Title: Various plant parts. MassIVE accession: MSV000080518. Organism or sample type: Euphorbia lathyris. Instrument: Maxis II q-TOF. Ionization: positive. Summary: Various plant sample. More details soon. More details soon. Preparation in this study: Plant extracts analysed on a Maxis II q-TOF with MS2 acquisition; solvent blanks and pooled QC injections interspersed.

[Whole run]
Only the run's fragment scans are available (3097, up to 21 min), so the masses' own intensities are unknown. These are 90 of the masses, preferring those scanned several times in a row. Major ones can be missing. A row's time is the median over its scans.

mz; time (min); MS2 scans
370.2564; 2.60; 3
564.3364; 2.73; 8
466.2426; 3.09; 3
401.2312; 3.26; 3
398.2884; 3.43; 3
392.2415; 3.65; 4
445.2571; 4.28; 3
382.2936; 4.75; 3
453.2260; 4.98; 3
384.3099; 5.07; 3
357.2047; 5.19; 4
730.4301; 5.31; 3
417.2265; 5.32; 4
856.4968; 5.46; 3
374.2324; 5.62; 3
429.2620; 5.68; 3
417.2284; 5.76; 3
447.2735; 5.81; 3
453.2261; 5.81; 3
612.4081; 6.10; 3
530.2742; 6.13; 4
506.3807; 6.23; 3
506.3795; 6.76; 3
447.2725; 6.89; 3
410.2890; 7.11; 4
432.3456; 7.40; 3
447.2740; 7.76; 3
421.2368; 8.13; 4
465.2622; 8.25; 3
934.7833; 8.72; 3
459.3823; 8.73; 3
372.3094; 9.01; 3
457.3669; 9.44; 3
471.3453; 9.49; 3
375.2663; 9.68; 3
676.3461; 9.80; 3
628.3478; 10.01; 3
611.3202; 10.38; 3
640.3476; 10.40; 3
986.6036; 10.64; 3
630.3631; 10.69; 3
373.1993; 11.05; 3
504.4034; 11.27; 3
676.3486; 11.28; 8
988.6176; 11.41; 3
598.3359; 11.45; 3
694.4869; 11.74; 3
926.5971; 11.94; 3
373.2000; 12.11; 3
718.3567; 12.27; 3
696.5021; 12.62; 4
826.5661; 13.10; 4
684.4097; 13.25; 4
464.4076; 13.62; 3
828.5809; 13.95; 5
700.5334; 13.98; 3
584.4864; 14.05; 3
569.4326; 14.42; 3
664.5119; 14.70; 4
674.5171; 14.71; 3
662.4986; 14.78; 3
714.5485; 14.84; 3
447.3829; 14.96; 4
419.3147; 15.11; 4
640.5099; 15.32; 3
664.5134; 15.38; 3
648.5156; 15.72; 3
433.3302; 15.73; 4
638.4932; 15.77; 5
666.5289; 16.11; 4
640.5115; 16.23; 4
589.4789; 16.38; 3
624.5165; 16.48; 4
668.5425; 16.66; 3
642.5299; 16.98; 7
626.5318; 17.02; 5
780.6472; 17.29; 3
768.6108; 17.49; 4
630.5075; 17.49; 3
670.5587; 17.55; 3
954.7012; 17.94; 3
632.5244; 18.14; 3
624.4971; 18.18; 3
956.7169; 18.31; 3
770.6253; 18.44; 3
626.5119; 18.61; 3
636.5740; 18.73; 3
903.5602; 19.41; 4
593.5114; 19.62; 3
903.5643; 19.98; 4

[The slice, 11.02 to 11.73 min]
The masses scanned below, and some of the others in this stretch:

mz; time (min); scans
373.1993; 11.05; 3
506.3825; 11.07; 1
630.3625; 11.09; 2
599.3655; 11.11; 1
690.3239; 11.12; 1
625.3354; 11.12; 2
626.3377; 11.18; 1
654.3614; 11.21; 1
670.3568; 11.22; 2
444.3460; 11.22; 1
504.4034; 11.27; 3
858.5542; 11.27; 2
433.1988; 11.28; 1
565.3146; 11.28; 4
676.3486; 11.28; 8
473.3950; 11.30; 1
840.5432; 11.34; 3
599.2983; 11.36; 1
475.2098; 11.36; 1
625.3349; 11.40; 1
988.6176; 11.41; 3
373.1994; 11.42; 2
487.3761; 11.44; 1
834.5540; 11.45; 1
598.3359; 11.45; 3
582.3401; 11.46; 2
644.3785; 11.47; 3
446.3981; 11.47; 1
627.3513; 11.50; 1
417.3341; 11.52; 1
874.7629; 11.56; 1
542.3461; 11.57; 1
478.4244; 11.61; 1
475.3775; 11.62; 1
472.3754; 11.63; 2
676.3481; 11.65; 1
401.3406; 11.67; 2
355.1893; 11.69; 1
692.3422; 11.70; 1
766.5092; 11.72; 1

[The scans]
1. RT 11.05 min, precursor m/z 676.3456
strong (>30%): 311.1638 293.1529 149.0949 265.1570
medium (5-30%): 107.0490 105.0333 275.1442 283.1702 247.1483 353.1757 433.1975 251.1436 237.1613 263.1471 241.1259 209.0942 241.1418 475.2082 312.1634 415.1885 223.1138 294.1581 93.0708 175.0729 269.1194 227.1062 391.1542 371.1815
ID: Ion C39H50NO9+, likely [M+NH4]+ of C39H46O9; structure open. (p = 0.95). Class: Prenol lipids.
Peaks:
105.0333 C7H5O+
107.0490 C7H7O+
149.0949 C10H13O+
209.0942 C15H13O+
227.1062 C15H15O2+
237.1613 C18H21+
241.1259 C9H21O7+
241.1418 C13H21O4+
247.1483 C19H19+
263.1471 C12H23O6+
265.1570 C19H21O+
293.1529 C20H21O2+
311.1638 C20H23O3+
312.1634 C12H26NO8+
353.1757 C25H23NO+•
371.1815 C22H27O5+
391.1542 C24H23O5+
415.1885 C27H27O4+
433.1975 C27H29O5+
475.2082 C29H31O6+

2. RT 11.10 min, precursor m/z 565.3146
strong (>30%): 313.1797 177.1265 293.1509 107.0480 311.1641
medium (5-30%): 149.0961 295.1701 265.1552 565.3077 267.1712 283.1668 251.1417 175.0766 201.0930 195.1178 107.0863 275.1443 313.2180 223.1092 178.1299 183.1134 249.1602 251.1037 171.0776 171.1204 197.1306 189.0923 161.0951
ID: Low-mass fragments fit 149.0961 C10H13O+.

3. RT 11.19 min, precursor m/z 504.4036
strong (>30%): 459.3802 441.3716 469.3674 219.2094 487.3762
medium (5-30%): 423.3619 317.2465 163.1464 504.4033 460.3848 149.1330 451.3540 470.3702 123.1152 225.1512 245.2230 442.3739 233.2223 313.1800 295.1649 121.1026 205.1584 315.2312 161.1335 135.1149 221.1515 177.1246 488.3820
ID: The ion is C31H54NO4+. (p = 0.98).
Peaks:
123.1152 C9H15+
163.1464 C12H19+
205.1584 C14H21O+
219.2094 C16H27+
221.1515 C14H21O2+
225.1512 C16H19N+•
315.2312 C21H31O2+ (loss of C10H23NO2)
317.2465 C21H33O2+ (loss of C10H21NO2)
423.3619 C30H47O+
441.3716 C30H49O2+ (loss of CH5NO2)
451.3540 C31H47O2+ (loss of 2 H2O + NH3)
459.3802 C30H51O3+ (loss of CH3NO)
469.3674 C31H49O3+ (loss of H2O + NH3)
487.3762 C31H51O4+ (loss of NH3)
504.4033 precursor

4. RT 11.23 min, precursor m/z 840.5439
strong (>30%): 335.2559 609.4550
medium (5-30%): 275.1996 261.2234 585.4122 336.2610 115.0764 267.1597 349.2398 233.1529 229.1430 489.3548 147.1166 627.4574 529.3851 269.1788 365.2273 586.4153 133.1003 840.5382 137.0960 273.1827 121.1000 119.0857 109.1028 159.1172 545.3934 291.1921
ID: Tentative composition C45H78NO13+. (p = 0.56).
Peaks:
119.0857 C9H11+
137.0960 C9H13O+
147.1166 C11H15+
229.1430 C12H21O4+
233.1529 C15H21O2+
267.1597 C18H21NO+•
273.1827 C18H25O2+
275.1996 C18H27O2+
291.1921 C18H27O3+
335.2559 C21H35O3+
349.2398 C24H31NO+•
489.3548 C30H49O5+
529.3851 C33H53O5+
585.4122 C36H57O6+
586.4153 C28H60NO11+
609.4550 C32H65O10+
627.4574 C39H63O6+
840.5382 precursor

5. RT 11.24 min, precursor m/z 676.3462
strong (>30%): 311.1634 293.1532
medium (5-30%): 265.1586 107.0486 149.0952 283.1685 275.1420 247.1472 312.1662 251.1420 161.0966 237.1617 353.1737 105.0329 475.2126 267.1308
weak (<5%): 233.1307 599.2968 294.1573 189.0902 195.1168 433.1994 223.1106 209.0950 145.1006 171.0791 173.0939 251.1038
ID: Ion C39H50NO9+, likely [M+NH4]+ of C39H46O9; structure open. (p = 0.98). Class: Prenol lipids.
Peaks:
105.0329 C7H5O+
107.0486 C7H7O+
149.0952 C10H13O+
189.0902 C12H13O2+
195.1168 C15H15+
233.1307 C18H17+
237.1617 C18H21+
247.1472 C19H19+
251.1420 C18H19O+
265.1586 C19H21O+
275.1420 C20H19O+
283.1685 C19H23O2+
293.1532 C20H21O2+
311.1634 C20H23O3+
353.1737 C22H25O4+
599.2968 C37H43O7+ (loss of C2H7NO2)

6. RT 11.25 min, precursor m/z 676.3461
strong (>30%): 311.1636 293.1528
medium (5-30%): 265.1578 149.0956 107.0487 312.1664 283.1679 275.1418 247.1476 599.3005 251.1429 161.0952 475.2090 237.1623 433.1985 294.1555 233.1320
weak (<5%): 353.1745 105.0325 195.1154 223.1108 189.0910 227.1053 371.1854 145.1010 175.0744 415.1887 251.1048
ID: Ion C39H50NO9+, likely [M+NH4]+ of C39H46O9; structure open. (p = 0.98). Class: Prenol lipids.
Peaks:
105.0325 C7H5O+
107.0487 C7H7O+
149.0956 C10H13O+
161.0952 C11H13O+
195.1154 C15H15+
233.1320 C18H17+
237.1623 C18H21+
247.1476 C19H19+
251.1429 C18H19O+
265.1578 C19H21O+
275.1418 C20H19O+
283.1679 C19H23O2+
293.1528 C20H21O2+
311.1636 C20H23O3+
353.1745 C22H25O4+
433.1985 C27H29O5+
475.2090 C29H31O6+
599.3005 C37H43O7+ (loss of C2H7NO2)

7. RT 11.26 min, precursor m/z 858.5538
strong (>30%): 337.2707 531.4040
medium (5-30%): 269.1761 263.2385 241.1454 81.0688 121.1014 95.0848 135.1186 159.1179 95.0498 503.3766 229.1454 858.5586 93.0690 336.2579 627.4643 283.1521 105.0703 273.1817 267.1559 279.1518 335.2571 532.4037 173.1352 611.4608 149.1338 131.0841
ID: Low-mass fragments fit 131.0841 C10H11+, 105.0703 C8H9+, 95.0848 C7H11+, 93.0690 C7H9+, 81.0688 C6H9+.

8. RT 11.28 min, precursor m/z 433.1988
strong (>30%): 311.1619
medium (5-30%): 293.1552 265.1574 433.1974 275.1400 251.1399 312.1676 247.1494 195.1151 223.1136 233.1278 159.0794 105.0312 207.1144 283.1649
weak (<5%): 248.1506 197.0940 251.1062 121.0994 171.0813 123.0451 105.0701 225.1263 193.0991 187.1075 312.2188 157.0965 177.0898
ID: The ion is C27H29O5+. (p = 0.95).
Peaks:
159.0794 C11H11O+
195.1151 C15H15+
197.0940 C14H13O+
207.1144 C16H15+
251.1062 C17H15O2+ (loss of C10H14O3)
265.1574 C19H21O+ (loss of C8H8O4)
275.1400 C20H19O+ (loss of C7H10O4)
311.1619 C20H23O3+ (loss of C7H6O2)
433.1974 precursor

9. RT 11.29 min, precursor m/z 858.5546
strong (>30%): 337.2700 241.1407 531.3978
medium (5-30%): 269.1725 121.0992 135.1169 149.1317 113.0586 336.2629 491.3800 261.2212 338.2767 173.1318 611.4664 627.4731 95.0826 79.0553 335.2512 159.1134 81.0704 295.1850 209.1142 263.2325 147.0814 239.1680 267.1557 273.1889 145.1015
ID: Low-mass fragments fit 173.1318 C13H17+, 135.1169 C10H15+, 81.0704 C6H9+.

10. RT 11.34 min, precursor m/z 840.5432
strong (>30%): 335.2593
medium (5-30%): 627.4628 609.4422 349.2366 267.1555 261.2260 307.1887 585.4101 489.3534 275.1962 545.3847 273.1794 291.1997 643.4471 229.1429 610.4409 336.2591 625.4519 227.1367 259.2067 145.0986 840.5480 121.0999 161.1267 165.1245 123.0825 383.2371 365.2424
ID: Unknown.

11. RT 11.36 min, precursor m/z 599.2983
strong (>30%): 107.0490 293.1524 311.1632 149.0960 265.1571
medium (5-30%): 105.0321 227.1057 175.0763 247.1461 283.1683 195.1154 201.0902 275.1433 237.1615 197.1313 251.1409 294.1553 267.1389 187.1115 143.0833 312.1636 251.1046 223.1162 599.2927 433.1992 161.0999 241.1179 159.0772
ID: Low-mass fragments fit 149.0960 C10H13O+, 107.0490 C7H7O+.

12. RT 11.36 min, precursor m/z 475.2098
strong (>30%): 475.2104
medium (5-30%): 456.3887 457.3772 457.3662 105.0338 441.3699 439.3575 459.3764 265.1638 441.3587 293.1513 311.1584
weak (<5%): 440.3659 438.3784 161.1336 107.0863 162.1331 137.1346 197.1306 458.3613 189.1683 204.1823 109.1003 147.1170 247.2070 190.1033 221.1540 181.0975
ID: Low-mass fragments fit 147.1170 C11H15+, 109.1003 C8H13+.

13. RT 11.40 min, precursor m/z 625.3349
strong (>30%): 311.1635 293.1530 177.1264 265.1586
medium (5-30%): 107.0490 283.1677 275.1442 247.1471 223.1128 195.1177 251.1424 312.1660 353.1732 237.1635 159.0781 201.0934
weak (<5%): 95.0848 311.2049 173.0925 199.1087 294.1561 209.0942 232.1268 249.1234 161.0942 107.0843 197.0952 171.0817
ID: Ion C36H49O9+, likely [M+H]+ of C36H48O9; structure open. (p = 0.74).
Peaks:
95.0848 C7H11+
107.0490 C7H7O+
107.0843 C8H11+
161.0942 C11H13O+
177.1264 C12H17O+
209.0942 C15H13O+
237.1635 C18H21+
247.1471 C19H19+
251.1424 C18H19O+
265.1586 C19H21O+
283.1677 C19H23O2+
293.1530 C20H21O2+
311.1635 C20H23O3+
311.2049 C14H31O7+
353.1732 C22H25O4+

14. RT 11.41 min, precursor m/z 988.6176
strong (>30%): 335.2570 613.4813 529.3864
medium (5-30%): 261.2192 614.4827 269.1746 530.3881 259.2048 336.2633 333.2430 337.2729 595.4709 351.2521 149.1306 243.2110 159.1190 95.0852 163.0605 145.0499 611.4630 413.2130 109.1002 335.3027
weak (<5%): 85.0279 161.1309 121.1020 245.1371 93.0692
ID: Low-mass fragments fit 109.1002 C8H13+, 95.0852 C7H11+.

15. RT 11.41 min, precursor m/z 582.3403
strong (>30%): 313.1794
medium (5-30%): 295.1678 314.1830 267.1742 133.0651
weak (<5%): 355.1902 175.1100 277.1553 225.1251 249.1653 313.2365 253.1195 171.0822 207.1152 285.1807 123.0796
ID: Ion C34H48NO7+, likely [M+NH4]+ of C34H44O7; structure open. (p = 0.89). Class: Prenol lipids.
Peaks:
175.1100 C12H15O+
267.1742 C19H23O+
295.1678 C20H23O2+
313.1794 C20H25O3+
355.1902 C22H27O4+

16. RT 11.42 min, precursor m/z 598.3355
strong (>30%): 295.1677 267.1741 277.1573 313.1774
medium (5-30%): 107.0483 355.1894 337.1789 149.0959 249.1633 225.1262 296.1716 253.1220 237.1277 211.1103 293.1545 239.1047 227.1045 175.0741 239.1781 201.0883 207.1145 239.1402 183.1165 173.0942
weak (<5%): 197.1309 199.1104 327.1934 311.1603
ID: Ion C34H48NO8+, likely [M+NH4]+ of C34H44O8; structure open. (p = 0.99).
Peaks:
107.0483 C7H7O+
149.0959 C10H13O+
173.0942 C12H13O+
175.0741 C11H11O2+
183.1165 C14H15+
197.1309 C15H17+
199.1104 C14H15O+
207.1145 C16H15+
211.1103 C15H15O+
225.1262 C16H17O+
227.1045 C15H15O2+
239.1047 C16H15O2+
239.1402 C17H19O+
239.1781 C18H23+
249.1633 C19H21+
253.1220 C17H17O2+
267.1741 C19H23O+
277.1573 C20H21O+
295.1677 C20H23O2+
311.1603 C20H23O3+
313.1774 C20H25O3+
327.1934 C21H27O3+
337.1789 C22H25O3+
355.1894 C22H27O4+

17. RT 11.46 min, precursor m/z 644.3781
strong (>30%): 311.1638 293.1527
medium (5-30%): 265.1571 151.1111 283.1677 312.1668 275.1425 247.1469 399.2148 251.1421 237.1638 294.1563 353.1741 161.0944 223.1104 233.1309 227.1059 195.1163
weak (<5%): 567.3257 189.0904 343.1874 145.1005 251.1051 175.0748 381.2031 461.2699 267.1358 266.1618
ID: Ion C36H54NO9+, likely [M+NH4]+ of C36H50O9; structure open. (p = 0.99). Class: Prenol lipids.
Peaks:
151.1111 C10H15O+
161.0944 C11H13O+
189.0904 C12H13O2+
195.1163 C15H15+
223.1104 C16H15O+
227.1059 C15H15O2+
233.1309 C18H17+
237.1638 C18H21+
247.1469 C19H19+
251.1421 C18H19O+
265.1571 C19H21O+
275.1425 C20H19O+
283.1677 C19H23O2+
293.1527 C20H21O2+
311.1638 C20H23O3+
353.1741 C22H25O4+
399.2148 C24H31O5+
567.3257 C34H47O7+ (loss of C2H7NO2)

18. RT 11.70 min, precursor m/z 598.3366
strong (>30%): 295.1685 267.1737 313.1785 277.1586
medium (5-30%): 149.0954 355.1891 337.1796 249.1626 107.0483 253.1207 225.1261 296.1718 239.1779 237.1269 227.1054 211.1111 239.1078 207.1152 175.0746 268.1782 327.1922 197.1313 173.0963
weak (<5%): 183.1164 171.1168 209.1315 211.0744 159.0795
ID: Ion C34H48NO8+, likely [M+NH4]+ of C34H44O8; structure open. (p = 0.99). Class: Prenol lipids.
Peaks:
107.0483 C7H7O+
149.0954 C10H13O+
159.0795 C11H11O+
171.1168 C13H15+
175.0746 C11H11O2+
183.1164 C14H15+
197.1313 C15H17+
207.1152 C16H15+
209.1315 C16H17+
211.0744 C14H11O2+
211.1111 C15H15O+
225.1261 C16H17O+
227.1054 C15H15O2+
237.1269 C17H17O+
239.1779 C18H23+
249.1626 C19H21+
253.1207 C17H17O2+
267.1737 C19H23O+
277.1586 C20H21O+
295.1685 C20H23O2+
313.1785 C20H25O3+
327.1922 C21H27O3+
337.1796 C22H25O3+
355.1891 C22H27O4+

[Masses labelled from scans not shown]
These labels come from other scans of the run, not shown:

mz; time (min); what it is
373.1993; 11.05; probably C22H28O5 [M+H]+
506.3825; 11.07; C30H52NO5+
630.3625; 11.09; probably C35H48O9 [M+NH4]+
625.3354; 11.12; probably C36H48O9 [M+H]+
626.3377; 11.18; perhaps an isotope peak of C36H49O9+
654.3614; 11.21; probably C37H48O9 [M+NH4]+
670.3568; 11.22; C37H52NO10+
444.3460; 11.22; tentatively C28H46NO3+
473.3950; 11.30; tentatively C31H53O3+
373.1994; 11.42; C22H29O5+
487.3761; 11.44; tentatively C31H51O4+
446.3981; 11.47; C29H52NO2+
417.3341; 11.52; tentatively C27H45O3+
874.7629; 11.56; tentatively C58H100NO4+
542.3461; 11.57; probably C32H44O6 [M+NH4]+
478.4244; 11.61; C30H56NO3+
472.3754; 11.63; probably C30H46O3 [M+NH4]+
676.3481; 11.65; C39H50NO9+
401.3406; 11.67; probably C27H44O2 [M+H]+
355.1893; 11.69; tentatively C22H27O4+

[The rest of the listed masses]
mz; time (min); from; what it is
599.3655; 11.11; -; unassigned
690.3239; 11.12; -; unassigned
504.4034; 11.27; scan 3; C31H54NO4+
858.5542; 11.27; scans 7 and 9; unassigned
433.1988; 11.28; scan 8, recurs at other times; C27H29O5+ (perhaps background, or a peak's tail)
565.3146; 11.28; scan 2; unassigned
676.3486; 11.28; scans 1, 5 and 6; probably C39H46O9 [M+NH4]+
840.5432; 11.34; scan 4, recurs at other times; tentatively C45H78NO13+ (perhaps background, or a peak's tail)
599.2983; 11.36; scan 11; unassigned
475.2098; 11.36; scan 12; unassigned
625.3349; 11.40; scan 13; probably C36H48O9 [M+H]+
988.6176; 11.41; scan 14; unassigned
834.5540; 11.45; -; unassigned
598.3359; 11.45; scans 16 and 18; probably C34H44O8 [M+NH4]+
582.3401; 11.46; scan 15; probably C34H44O7 [M+NH4]+
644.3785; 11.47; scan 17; probably C36H50O9 [M+NH4]+
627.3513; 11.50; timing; probably [M+H]+ of the molecule that gives 644.3785 (C36H50O9)
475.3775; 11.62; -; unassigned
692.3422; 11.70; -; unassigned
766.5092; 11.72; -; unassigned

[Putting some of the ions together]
- At 11.47 min, 2 masses probably come from one molecule, C36H50O9: 644.3785 [M+NH4]+ and 627.3513 [M+H]+.